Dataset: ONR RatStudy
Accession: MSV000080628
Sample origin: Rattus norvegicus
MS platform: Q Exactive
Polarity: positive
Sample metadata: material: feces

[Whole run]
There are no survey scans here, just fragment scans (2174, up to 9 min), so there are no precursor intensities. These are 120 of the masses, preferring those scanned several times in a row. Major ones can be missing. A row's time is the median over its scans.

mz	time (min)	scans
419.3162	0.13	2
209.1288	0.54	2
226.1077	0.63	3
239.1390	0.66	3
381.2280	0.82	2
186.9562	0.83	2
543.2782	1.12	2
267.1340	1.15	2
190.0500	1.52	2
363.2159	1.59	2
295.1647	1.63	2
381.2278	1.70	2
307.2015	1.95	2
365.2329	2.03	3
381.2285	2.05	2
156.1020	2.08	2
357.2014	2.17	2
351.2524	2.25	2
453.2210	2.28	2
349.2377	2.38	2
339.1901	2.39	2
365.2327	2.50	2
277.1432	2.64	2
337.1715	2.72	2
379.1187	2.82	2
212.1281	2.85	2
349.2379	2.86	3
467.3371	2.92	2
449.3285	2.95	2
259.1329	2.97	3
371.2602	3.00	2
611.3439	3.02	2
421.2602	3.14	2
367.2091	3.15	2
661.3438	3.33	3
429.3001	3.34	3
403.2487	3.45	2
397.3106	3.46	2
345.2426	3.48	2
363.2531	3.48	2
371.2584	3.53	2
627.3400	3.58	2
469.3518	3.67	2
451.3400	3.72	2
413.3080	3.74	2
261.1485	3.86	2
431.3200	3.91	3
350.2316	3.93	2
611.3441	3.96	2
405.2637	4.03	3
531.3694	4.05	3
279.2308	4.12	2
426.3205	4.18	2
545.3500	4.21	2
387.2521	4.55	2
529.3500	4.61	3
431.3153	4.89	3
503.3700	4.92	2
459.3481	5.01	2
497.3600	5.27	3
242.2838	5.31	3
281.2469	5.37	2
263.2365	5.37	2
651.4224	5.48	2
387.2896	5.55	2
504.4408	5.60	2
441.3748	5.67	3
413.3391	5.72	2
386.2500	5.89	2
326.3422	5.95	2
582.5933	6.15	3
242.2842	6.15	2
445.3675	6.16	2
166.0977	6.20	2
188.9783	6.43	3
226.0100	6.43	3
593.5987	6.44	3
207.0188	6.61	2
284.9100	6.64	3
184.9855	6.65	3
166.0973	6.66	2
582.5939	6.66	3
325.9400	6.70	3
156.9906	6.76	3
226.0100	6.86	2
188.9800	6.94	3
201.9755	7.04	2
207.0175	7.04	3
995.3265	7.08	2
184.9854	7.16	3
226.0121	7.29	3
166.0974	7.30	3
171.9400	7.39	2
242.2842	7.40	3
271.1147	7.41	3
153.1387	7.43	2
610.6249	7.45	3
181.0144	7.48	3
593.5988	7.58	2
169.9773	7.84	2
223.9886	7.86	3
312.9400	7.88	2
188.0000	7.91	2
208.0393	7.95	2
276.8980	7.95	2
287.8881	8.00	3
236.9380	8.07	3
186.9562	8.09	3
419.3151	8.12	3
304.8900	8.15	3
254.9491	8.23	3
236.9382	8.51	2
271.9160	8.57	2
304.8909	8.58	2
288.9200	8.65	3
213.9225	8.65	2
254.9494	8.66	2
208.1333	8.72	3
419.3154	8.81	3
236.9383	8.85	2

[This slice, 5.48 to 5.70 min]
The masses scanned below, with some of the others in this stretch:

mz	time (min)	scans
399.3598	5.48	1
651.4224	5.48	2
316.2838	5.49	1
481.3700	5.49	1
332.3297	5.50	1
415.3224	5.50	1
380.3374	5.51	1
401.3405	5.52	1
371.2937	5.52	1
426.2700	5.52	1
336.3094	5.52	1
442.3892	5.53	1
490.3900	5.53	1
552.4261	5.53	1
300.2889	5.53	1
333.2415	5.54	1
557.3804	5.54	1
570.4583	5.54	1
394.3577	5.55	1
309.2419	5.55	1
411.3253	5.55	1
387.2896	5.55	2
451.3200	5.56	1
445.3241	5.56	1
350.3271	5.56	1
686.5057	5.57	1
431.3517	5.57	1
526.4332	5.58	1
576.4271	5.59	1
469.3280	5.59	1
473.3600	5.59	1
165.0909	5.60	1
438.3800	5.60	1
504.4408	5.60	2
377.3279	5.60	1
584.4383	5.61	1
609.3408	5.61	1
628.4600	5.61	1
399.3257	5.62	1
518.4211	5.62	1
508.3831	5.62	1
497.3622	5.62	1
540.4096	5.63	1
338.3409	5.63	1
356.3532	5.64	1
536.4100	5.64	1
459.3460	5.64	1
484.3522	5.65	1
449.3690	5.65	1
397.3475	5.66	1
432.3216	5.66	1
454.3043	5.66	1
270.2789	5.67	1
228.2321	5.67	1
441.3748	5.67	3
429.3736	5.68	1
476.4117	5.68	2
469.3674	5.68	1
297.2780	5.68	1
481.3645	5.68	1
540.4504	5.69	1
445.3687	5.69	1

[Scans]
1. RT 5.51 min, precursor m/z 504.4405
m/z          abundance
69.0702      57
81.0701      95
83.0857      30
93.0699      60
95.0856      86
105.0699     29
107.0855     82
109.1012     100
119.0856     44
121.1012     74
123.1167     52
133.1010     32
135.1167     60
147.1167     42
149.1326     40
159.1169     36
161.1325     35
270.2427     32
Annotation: Ion formula C32H58NO3+; adduct and structure open. Confidence 0.95.
Peak assignments:
  69.0702 C5H9+
  81.0701 C6H9+
  83.0857 C6H11+
  93.0699 C7H9+
  95.0856 C7H11+
  105.0699 C8H9+
  107.0855 C8H11+
  109.1012 C8H13+
  119.0856 C9H11+
  123.1167 C9H15+
  135.1167 C10H15+
  147.1167 C11H15+
  149.1326 C11H17+
  159.1169 C12H15+
  161.1325 C12H17+
  270.2427 C16H32NO2+

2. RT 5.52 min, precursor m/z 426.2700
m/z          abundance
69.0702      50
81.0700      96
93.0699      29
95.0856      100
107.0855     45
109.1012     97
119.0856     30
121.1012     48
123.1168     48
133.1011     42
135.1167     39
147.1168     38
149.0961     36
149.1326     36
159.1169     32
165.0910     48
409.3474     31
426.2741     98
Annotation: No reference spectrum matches. Candidate ion formulas, none certain: C19H40NO9+ 0.33. Small ions: 159.1169 C12H15+, 149.1326 C11H17+, 147.1168 C11H15+, 135.1167 C10H15+, 123.1168 C9H15+, 119.0856 C9H11+, 109.1012 C8H13+, 107.0855 C8H11+, 95.0856 C7H11+, 93.0699 C7H9+, 81.0700 C6H9+, 69.0702 C5H9+.

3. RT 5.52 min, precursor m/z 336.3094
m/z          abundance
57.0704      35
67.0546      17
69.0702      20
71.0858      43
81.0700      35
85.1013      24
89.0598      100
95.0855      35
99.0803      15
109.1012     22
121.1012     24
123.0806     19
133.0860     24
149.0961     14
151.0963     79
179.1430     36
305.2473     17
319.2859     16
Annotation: Likely Triethylene Glycol Monododecyl Ether, CCCCCCCCCCCCOCCOCCOCCO or a close isomer (C18H38O4, [M+NH4]+). A better scan would help confirm this. Confidence 0.71.
Peak assignments:
  57.0704 C4H9+
  67.0546 C5H7+
  69.0702 C5H9+
  71.0858 C5H11+
  81.0700 C6H9+
  85.1013 C6H13+
  95.0855 C7H11+
  99.0803 C6H11O+
  109.1012 C8H13+
  123.0806 C8H11O+
  151.0963 C6H15O4+
  179.1430 C12H19O+
  319.2859 C18H39O4+
Ranked candidates for C18H38O4 [M+NH4]+:
  Triethylene Glycol Monododecyl Ether, CCCCCCCCCCCCOCCOCCOCCO: 0.48
  2-[2-[2-(10-methylundecoxy)ethoxy]ethoxy]ethanol, CC(C)CCCCCCCCCOCCOCCOCCO: 0.03
  something else: 0.49

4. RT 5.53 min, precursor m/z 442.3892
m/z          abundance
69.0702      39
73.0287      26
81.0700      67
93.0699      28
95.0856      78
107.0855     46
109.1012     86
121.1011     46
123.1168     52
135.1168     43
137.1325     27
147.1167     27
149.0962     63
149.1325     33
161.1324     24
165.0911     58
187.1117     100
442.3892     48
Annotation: Ion formula probably C26H52NO4+. Confidence 0.59.
Peak assignments:
  69.0702 C5H9+
  73.0287 C3H5O2+
  81.0700 C6H9+
  93.0699 C7H9+
  95.0856 C7H11+
  107.0855 C8H11+
  109.1012 C8H13+
  123.1168 C9H15+
  135.1168 C10H15+
  137.1325 C10H17+
  147.1167 C11H15+
  149.0962 C10H13O+
  149.1325 C11H17+
  161.1324 C12H17+
  165.0911 C10H13O2+
  187.1117 C13H15O+
  442.3892 precursor

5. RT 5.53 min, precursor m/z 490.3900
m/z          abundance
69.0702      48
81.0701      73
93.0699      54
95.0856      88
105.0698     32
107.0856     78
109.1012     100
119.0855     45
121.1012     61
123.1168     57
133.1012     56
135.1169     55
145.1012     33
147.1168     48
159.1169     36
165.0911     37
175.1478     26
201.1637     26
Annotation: Ion C30H52NO4+, likely [M+NH4]+ of C30H48O4; structure open. Confidence 0.77.
Peak assignments:
  69.0702 C5H9+
  81.0701 C6H9+
  93.0699 C7H9+
  95.0856 C7H11+
  105.0698 C8H9+
  107.0856 C8H11+
  109.1012 C8H13+
  119.0855 C9H11+
  123.1168 C9H15+
  135.1169 C10H15+
  145.1012 C11H13+
  147.1168 C11H15+
  159.1169 C12H15+
  165.0911 C10H13O2+
  175.1478 C13H19+
  201.1637 C15H21+

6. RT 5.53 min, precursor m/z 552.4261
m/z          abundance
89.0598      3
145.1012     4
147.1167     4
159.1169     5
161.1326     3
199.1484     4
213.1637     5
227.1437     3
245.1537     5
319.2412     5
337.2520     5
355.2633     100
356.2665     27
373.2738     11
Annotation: Ion formula C32H58NO6+; adduct and structure open. Some main peaks are unassigned, so the spectrum may be mixed.

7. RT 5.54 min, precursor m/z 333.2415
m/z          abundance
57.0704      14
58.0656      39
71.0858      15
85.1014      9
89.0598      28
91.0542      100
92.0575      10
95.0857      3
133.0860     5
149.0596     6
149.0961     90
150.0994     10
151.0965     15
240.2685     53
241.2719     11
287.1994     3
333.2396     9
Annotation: Ion formula probably C19H34NaO3+. A better scan would help confirm this. Confidence 0.71.
Peak assignments:
  57.0704 C4H9+
  71.0858 C5H11+
  85.1014 C6H13+
  91.0542 C7H7+
  149.0961 C10H13O+
  333.2396 precursor

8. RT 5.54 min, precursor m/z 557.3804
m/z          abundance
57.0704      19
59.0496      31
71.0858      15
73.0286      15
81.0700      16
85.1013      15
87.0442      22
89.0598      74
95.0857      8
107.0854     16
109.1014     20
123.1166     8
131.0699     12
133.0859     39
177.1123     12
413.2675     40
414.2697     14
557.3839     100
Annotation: Ion C32H54NaO6+, likely [M+Na]+ of C32H54O6; structure open. Confidence 0.89.
Peak assignments:
  57.0704 C4H9+
  59.0496 C3H7O+
  71.0858 C5H11+
  73.0286 C3H5O2+
  81.0700 C6H9+
  85.1013 C6H13+
  87.0442 C4H7O2+
  95.0857 C7H11+
  107.0854 C8H11+
  109.1014 C8H13+
  123.1166 C9H15+
  131.0699 C6H11O3+
  413.2675 C24H38NaO4+
  557.3839 precursor
Ranked candidates for C32H54O6 [M+Na]+:
  CCCCCCCC(=O)OC1CCC2(C)C(C1)CC(O)C1C2CC(O)C2(C)C(C(C)CCC(=O)O)CCC12: 0.48
  CCCCCCOC(=O)CCCC(C)(C)c1cc(O)c(C(C)(C)CCCC(=O)OCCCCCC)cc1O: 0.09
  something else: 0.43

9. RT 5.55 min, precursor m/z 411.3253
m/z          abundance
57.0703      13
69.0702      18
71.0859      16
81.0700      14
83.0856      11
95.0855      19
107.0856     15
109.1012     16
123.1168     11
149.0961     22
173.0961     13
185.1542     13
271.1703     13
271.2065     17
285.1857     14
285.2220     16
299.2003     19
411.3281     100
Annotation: Ion formula C28H43O2+; adduct and structure open. Confidence 0.98.
Peak assignments:
  57.0703 C4H9+
  69.0702 C5H9+
  71.0859 C5H11+
  81.0700 C6H9+
  83.0856 C6H11+
  95.0855 C7H11+
  107.0856 C8H11+
  109.1012 C8H13+
  123.1168 C9H15+
  149.0961 C10H13O+
  173.0961 C12H13O+
  185.1542 C11H21O2+
  271.1703 C18H23O2+
  271.2065 C19H27O+
  285.1857 C19H25O2+
  285.2220 C20H29O+
  299.2003 C20H27O2+
  411.3281 precursor

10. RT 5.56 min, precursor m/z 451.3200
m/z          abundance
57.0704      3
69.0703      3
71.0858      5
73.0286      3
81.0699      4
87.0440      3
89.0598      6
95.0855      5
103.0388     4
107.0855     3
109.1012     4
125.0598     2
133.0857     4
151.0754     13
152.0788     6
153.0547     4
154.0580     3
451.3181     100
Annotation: Ion formula C30H43O3+; adduct and structure open. A better scan would help confirm this. Confidence 0.96.
Peak assignments:
  57.0704 C4H9+
  69.0703 C5H9+
  71.0858 C5H11+
  73.0286 C3H5O2+
  81.0699 C6H9+
  87.0440 C4H7O2+
  95.0855 C7H11+
  103.0388 C4H7O3+
  107.0855 C8H11+
  109.1012 C8H13+
  125.0598 C7H9O2+
  151.0754 C9H11O2+
  153.0547 C8H9O3+
  451.3181 precursor

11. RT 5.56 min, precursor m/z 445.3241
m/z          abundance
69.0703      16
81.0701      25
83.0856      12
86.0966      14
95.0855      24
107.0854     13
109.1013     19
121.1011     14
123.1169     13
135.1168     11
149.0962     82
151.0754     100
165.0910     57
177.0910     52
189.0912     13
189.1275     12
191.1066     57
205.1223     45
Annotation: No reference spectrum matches. Formula: undetermined. Small ions: 135.1168 C10H15+, 123.1169 C9H15+, 109.1013 C8H13+, 107.0854 C8H11+, 95.0855 C7H11+, 86.0966 C5H12N+, 83.0856 C6H11+, 81.0701 C6H9+, 69.0703 C5H9+.

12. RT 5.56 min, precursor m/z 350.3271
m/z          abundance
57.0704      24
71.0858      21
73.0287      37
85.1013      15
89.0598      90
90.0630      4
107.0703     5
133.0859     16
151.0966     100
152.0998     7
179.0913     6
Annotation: Tentatively 2-[2-(2-tridecoxyethoxy)ethoxy]ethanol, CCCCCCCCCCCCCOCCOCCOCCO or a related isomer (C19H40O4, [M+NH4]+). Confidence 0.57. Likely class: Organooxygen compounds.
Peak assignments:
  57.0704 C4H9+
  71.0858 C5H11+
  73.0287 C3H5O2+
  85.1013 C6H13+
  107.0703 C4H11O3+
  151.0966 C6H15O4+

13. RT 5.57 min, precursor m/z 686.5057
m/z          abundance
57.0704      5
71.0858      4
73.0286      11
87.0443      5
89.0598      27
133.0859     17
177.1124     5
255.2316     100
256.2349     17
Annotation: Tentatively CCCCCCCCCCCCCC(=O)OCCOCCOCCOCCOCCOCCOCCOCCOCCOCCO or a related isomer (C34H68O12, [M+NH4]+). Confidence 0.61. Likely class: Fatty Acyls.
Peak assignments:
  57.0704 C4H9+
  71.0858 C5H11+
  73.0286 C3H5O2+
  87.0443 C4H7O2+
  89.0598 C4H9O2+
  177.1124 C8H17O4+
  255.2316 C16H31O2+

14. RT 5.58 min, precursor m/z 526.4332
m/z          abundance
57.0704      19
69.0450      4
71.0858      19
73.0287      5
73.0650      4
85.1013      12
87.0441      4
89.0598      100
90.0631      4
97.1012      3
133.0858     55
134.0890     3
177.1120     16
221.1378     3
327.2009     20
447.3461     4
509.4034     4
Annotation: Tentatively CCCCCCCCCCCCCOCCOCCOCCOCCOCCOCCOCCO or a related isomer (C27H56O8, [M+NH4]+). Confidence 0.69. Likely class: Organooxygen compounds.
Peak assignments:
  57.0704 C4H9+
  71.0858 C5H11+
  73.0287 C3H5O2+
  85.1013 C6H13+
  87.0441 C4H7O2+
  327.2009 C14H31O8+
  509.4034 C27H57O8+

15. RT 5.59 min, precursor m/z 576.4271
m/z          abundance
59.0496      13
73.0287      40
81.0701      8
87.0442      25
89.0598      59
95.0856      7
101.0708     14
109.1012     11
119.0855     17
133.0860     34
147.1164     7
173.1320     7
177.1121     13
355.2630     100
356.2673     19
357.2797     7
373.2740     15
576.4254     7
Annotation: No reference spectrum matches. Formula: undetermined. Small ions: 119.0855 C9H11+, 109.1012 C8H13+, 101.0708 C4H9N2O+, 95.0856 C7H11+, 89.0598 C4H9O2+, 87.0442 C4H7O2+, 81.0701 C6H9+, 73.0287 C3H5O2+, 59.0496 C3H7O+. Often a marker: 89.0598 (polyethylene glycol unit); isomers are possible.

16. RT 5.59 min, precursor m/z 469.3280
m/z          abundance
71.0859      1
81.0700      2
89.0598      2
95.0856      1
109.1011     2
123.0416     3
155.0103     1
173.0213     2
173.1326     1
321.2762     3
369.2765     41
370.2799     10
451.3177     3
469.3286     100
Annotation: Ion formula probably C28H46NaO4+. A better scan would help confirm this. Confidence 0.64.
Peak assignments:
  109.1011 C8H13+
  123.0416 C5H8NaO2+
  173.0213 C8H6NaO3+
  321.2762 C19H38NaO2+
  451.3177 C28H44NaO3+
  469.3286 precursor

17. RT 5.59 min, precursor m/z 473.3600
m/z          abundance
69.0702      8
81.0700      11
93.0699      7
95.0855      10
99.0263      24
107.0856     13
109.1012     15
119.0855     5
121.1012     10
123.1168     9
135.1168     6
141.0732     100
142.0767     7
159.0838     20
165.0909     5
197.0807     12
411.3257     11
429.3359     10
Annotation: Appears at about the same time as scan 5, and together they fit one molecule, C30H48O4, as [M+NH4]+ there and [M+H]+ here. The ion is then C30H49O4+.

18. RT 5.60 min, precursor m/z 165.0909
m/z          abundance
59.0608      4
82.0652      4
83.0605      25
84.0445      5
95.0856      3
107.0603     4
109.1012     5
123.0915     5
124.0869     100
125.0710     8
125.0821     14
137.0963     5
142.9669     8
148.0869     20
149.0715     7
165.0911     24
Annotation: Ion formula probably C10H13O2+. A better scan would help confirm this.

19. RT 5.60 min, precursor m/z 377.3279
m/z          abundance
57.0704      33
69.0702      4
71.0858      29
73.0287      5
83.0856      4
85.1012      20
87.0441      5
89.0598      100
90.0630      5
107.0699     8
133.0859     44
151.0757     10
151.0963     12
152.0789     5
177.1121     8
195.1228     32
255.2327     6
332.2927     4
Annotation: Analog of 3,6,9,12-Tetraoxatetracosan-1-ol (CCCCCCCCCCCCOCCOCCOCCOCCO); mass difference +14.0157, +CH2. Formula C21H44O5, [M+H]+. Likely change: one more CH2 (methylated form or homolog). The scaffold is a hypothesis.
Peak assignments:
  57.0704 C4H9+
  69.0702 C5H9+
  71.0858 C5H11+
  83.0856 C6H11+
  85.1012 C6H13+
  87.0441 C4H7O2+
  107.0699 C4H11O3+
  151.0963 C6H15O4+
  195.1228 C8H19O5+

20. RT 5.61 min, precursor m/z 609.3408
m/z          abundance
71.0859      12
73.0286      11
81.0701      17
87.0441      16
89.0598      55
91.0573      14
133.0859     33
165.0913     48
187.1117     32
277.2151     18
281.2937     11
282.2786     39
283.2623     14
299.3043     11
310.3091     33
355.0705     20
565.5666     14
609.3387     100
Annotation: Likely Cc1cc(CCC(=O)OCCOCCOCCOC(=O)CCc2cc(C)c(O)c(C(C)(C)C)c2)cc(C(C)(C)C)c1O (C34H50O8, [M+Na]+). Confidence 0.79. Likely class: Benzene and substituted derivatives. This ion alone may not settle the call.
Peak assignments:
  71.0859 C5H11+
  73.0286 C3H5O2+
  81.0701 C6H9+
  87.0441 C4H7O2+
  165.0913 C10H13O2+
  187.1117 C13H15O+
  283.2623 C18H35O2+
  609.3387 precursor

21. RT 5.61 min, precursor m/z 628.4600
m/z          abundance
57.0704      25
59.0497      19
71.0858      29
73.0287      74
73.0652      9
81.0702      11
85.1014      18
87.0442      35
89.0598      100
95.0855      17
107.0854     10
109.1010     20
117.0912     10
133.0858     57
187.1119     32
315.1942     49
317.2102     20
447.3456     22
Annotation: Ion C31H66NO11+, likely [M+NH4]+ of C31H62O11; structure open. Confidence 0.85. Likely class: Carboxylic acids and derivatives. A better scan would help confirm this.
Peak assignments:
  57.0704 C4H9+
  59.0497 C3H7O+
  71.0858 C5H11+
  73.0287 C3H5O2+
  73.0652 C4H9O+
  81.0702 C6H9+
  85.1014 C6H13+
  87.0442 C4H7O2+
  89.0598 C4H9O2+
  95.0855 C7H11+
  107.0854 C8H11+
  109.1010 C8H13+
  117.0912 C6H13O2+
  187.1119 C13H15O+
  315.1942 C20H27O3+
  317.2102 C20H29O3+
Ranked candidates for C31H62O11 [M+NH4]+:
  CCCCCCCCCCCCCOCCOCCOCCOCCOCCOCCOCCOCCOCC(=O)O: 0.46
  something else: 0.54

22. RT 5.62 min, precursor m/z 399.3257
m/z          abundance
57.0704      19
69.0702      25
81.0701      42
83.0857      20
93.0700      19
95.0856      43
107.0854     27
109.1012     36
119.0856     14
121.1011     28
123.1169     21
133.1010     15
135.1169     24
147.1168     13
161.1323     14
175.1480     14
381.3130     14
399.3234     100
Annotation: Level 3: related to the [M+H-H2O]+ ion of 24(S)-hydroxycholesterol, CC(C)C(O)CCC(C)C1CCC2C3CC=C4CC(O)CCC4(C)C3CCC12C, with +O -H2 (+13.9793 Da). Ion formula C27H43O2+. Most simply CH2 oxidized to a carbonyl, position undetermined. The formula is firmer than the structure.
Peak assignments:
  57.0704 C4H9+
  69.0702 C5H9+
  81.0701 C6H9+
  83.0857 C6H11+
  93.0700 C7H9+
  95.0856 C7H11+
  107.0854 C8H11+
  109.1012 C8H13+
  119.0856 C9H11+
  123.1169 C9H15+
  135.1169 C10H15+
  147.1168 C11H15+
  161.1323 C12H17+
  175.1480 C13H19+
  381.3130 C27H41O+
  399.3234 precursor

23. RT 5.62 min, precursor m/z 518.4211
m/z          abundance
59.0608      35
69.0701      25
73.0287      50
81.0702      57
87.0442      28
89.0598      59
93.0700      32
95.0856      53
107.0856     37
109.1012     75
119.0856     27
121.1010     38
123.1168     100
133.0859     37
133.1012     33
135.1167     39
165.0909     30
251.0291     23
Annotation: Ion C32H56NO4+, likely [M+NH4]+ of C32H52O4; structure open. Confidence 0.95.
Peak assignments:
  69.0701 C5H9+
  73.0287 C3H5O2+
  81.0702 C6H9+
  87.0442 C4H7O2+
  93.0700 C7H9+
  95.0856 C7H11+
  107.0856 C8H11+
  109.1012 C8H13+
  119.0856 C9H11+
  123.1168 C9H15+
  135.1167 C10H15+
  165.0909 C10H13O2+

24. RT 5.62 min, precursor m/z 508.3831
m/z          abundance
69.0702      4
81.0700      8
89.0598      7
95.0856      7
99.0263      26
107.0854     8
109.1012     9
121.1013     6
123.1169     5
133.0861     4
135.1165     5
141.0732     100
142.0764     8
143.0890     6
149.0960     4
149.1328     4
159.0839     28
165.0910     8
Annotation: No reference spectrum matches. Candidate ion formulas, none certain: C30H54NO3S+ 0.15. Small ions: 135.1165 C10H15+, 123.1169 C9H15+, 109.1012 C8H13+, 107.0854 C8H11+, 95.0856 C7H11+, 89.0598 C4H9O2+, 81.0700 C6H9+.

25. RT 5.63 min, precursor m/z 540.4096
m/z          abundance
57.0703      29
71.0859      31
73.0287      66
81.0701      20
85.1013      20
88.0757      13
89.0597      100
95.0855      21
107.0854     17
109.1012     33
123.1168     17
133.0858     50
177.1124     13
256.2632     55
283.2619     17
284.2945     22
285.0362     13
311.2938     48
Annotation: Ion formula probably C27H58NO9+. Confidence 0.58.
Peak assignments:
  57.0703 C4H9+
  71.0859 C5H11+
  73.0287 C3H5O2+
  81.0701 C6H9+
  85.1013 C6H13+
  89.0597 C4H9O2+
  95.0855 C7H11+
  107.0854 C8H11+
  109.1012 C8H13+
  123.1168 C9H15+
  177.1124 C8H17O4+
  256.2632 C16H34NO+
  283.2619 C18H35O2+
  284.2945 C18H38NO+

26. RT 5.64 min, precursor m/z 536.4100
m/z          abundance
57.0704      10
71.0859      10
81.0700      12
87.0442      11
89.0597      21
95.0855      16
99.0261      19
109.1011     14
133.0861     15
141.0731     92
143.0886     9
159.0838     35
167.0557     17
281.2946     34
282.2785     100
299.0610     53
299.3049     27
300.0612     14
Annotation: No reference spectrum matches. Formula: undetermined. Small ions: 109.1011 C8H13+, 95.0855 C7H11+, 89.0597 C4H9O2+, 87.0442 C4H7O2+, 81.0700 C6H9+, 71.0859 C5H11+, 57.0704 C4H9+. Often a marker: 89.0597 (polyethylene glycol unit); isomers are possible.

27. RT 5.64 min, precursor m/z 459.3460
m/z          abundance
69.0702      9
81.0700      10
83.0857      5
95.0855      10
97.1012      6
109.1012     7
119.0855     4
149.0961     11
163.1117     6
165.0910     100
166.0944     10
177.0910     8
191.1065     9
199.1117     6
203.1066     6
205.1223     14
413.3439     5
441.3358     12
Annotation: Ion C29H47O4+, likely [M+H]+ of C29H46O4; structure open. Confidence 0.74. Likely class: Prenol lipids.
Peak assignments:
  69.0702 C5H9+
  81.0700 C6H9+
  83.0857 C6H11+
  95.0855 C7H11+
  97.1012 C7H13+
  109.1012 C8H13+
  119.0855 C9H11+
  149.0961 C10H13O+
  163.1117 C11H15O+
  165.0910 C10H13O2+
  177.0910 C11H13O2+
  191.1065 C12H15O2+
  199.1117 C14H15O+
  203.1066 C13H15O2+
  205.1223 C13H17O2+
  413.3439 C28H45O2+
  441.3358 C29H45O3+
Ranked candidates for C29H46O4 [M+H]+:
  CC(=CCCC(C)CCCC(C)CCCC1(C)CCc2c(C)c(O)c(C)c(C)c2O1)C(=O)O (in silico): 0.14
  Cc1c(C)c2c(c(C=O)c1O)CCC(C)(C(=O)CCC(C)CCCC(C)CCCC(C)C)O2: 0.10
  something else: 0.76

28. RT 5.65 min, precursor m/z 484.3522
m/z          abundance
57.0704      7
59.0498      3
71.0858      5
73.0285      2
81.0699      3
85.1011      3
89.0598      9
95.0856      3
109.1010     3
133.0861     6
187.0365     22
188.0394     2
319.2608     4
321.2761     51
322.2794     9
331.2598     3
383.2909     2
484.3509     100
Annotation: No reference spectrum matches. Formula: undetermined. Small ions: 109.1010 C8H13+, 95.0856 C7H11+, 89.0598 C4H9O2+, 85.1011 C6H13+, 81.0699 C6H9+, 71.0858 C5H11+, 59.0498 C3H7O+, 57.0704 C4H9+. Often a marker: 89.0598 (polyethylene glycol unit); isomers are possible.

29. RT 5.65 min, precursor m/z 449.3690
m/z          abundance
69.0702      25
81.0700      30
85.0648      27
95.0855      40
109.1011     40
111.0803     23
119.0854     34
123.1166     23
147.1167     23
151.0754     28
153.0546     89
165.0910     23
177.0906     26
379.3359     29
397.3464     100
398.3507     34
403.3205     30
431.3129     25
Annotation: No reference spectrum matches. Formula: undetermined. Small ions: 147.1167 C11H15+, 123.1166 C9H15+, 119.0854 C9H11+, 109.1011 C8H13+, 95.0855 C7H11+, 81.0700 C6H9+, 69.0702 C5H9+.

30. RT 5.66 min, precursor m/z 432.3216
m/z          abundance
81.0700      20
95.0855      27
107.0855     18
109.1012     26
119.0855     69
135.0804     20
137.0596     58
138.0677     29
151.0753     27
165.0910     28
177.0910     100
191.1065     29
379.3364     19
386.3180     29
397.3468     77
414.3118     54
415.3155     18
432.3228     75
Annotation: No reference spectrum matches. Formula: undetermined. Losses from the precursor: H2O to 414.3118, CH2O2 to 386.3180. Small ions: 119.0855 C9H11+, 109.1012 C8H13+, 107.0855 C8H11+, 95.0855 C7H11+, 81.0700 C6H9+.

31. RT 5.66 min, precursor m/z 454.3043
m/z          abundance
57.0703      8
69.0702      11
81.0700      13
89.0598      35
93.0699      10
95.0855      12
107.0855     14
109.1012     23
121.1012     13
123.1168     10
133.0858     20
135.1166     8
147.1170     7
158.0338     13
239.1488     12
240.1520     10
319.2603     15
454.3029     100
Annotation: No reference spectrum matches. Formula: undetermined. Small ions: 147.1170 C11H15+, 135.1166 C10H15+, 123.1168 C9H15+, 109.1012 C8H13+, 107.0855 C8H11+, 95.0855 C7H11+, 93.0699 C7H9+, 89.0598 C4H9O2+, 81.0700 C6H9+, 69.0702 C5H9+, 57.0703 C4H9+. Often a marker: 89.0598 (polyethylene glycol unit); isomers are possible.

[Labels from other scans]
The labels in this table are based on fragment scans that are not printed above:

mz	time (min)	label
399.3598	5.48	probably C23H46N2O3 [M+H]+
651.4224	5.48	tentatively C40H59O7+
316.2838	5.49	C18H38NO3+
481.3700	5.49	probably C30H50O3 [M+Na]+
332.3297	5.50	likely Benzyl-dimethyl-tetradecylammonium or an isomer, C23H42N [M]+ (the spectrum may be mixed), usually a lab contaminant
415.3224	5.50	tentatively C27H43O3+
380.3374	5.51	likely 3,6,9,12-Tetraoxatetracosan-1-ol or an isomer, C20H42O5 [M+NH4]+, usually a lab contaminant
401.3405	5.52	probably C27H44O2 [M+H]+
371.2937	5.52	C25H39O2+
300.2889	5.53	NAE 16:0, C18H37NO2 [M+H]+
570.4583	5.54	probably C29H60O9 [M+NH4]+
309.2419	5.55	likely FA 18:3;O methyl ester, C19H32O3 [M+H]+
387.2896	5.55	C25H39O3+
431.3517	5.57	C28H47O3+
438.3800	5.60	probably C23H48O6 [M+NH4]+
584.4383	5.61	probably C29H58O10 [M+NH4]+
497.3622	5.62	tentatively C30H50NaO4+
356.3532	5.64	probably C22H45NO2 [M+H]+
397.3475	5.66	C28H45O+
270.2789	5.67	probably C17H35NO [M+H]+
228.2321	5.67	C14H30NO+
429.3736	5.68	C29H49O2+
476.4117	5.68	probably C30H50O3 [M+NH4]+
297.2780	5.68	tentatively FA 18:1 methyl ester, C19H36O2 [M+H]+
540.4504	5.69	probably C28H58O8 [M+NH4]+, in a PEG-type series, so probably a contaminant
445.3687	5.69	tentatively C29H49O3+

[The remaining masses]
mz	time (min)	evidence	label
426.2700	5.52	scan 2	no label
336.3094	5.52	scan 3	likely Triethylene Glycol Monododecyl Ether or an isomer, C18H38O4 [M+NH4]+, usually a lab contaminant
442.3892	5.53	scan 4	tentatively C26H52NO4+
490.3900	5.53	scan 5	probably C30H48O4 [M+NH4]+
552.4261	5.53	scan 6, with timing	probably [M+NH4]+ of the molecule that gives 557.3804 (C32H54O6)
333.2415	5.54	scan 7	tentatively C19H34NaO3+
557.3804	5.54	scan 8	probably C32H54O6 [M+Na]+
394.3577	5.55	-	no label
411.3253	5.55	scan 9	C28H43O2+
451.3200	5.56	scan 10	probably C30H43O3+
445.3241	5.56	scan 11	no label
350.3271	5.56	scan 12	tentatively 2-[2-(2-tridecoxyethoxy)ethoxy]ethanol or an isomer, C19H40O4 [M+NH4]+, usually a lab contaminant
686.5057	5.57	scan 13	tentatively CCCCCCCCCCCCCC(=O)OCCOCCOCCOCCOCCOCCOCCOCCOCCOCCO or an isomer, C34H68O12 [M+NH4]+, usually a lab contaminant
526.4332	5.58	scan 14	tentatively CCCCCCCCCCCCCOCCOCCOCCOCCOCCOCCOCCO or an isomer, C27H56O8 [M+NH4]+, usually a lab contaminant
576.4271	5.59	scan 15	no label
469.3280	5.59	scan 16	tentatively C28H46NaO4+
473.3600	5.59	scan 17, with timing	probably [M+H]+ of the molecule that gives 490.3900 (C30H48O4)
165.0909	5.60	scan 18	tentatively C10H13O2+
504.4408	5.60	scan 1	C32H58NO3+
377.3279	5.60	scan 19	probably C21H44O5 [M+H]+
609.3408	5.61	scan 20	likely Cc1cc(CCC(=O)OCCOCCOCCOC(=O)CCc2cc(C)c(O)c(C(C)(C)C)c2)cc(C(C)(C)C)c1O, C34H50O8 [M+Na]+, usually a lab contaminant
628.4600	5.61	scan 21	probably C31H62O11 [M+NH4]+
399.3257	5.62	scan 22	C27H43O2+
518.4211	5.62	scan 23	probably C32H52O4 [M+NH4]+
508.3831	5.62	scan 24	no label
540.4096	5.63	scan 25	tentatively C27H58NO9+
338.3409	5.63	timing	probably [M+H-H2O]+ of the molecule that gives 356.3532 (C22H45NO2)
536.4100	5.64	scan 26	no label
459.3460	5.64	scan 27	probably C29H46O4 [M+H]+
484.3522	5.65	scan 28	no label
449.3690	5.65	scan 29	no label
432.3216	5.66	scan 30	no label
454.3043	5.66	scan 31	no label
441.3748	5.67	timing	probably [M+H-H2O]+ of the molecule that gives 476.4117 (C30H50O3)
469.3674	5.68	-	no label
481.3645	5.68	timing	probably [M+Na]+ of the molecule that gives 476.4117 (C30H50O3)

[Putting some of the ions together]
- At 5.53 min, 2 masses probably come from one molecule, C30H48O4: 490.3900 [M+NH4]+ and 473.3600 [M+H]+.
- At 5.54 min, 2 masses probably come from one molecule, C32H54O6: 557.3804 [M+Na]+ and 552.4261 [M+NH4]+.
- At 5.64 min, 2 masses probably come from one molecule, C22H45NO2: 356.3532 [M+H]+ and 338.3409 [M+H-H2O]+.
- At 5.68 min, 3 masses probably come from one molecule, C30H50O3: 476.4117 [M+NH4]+, 481.3645 [M+Na]+ and 441.3748 [M+H-H2O]+.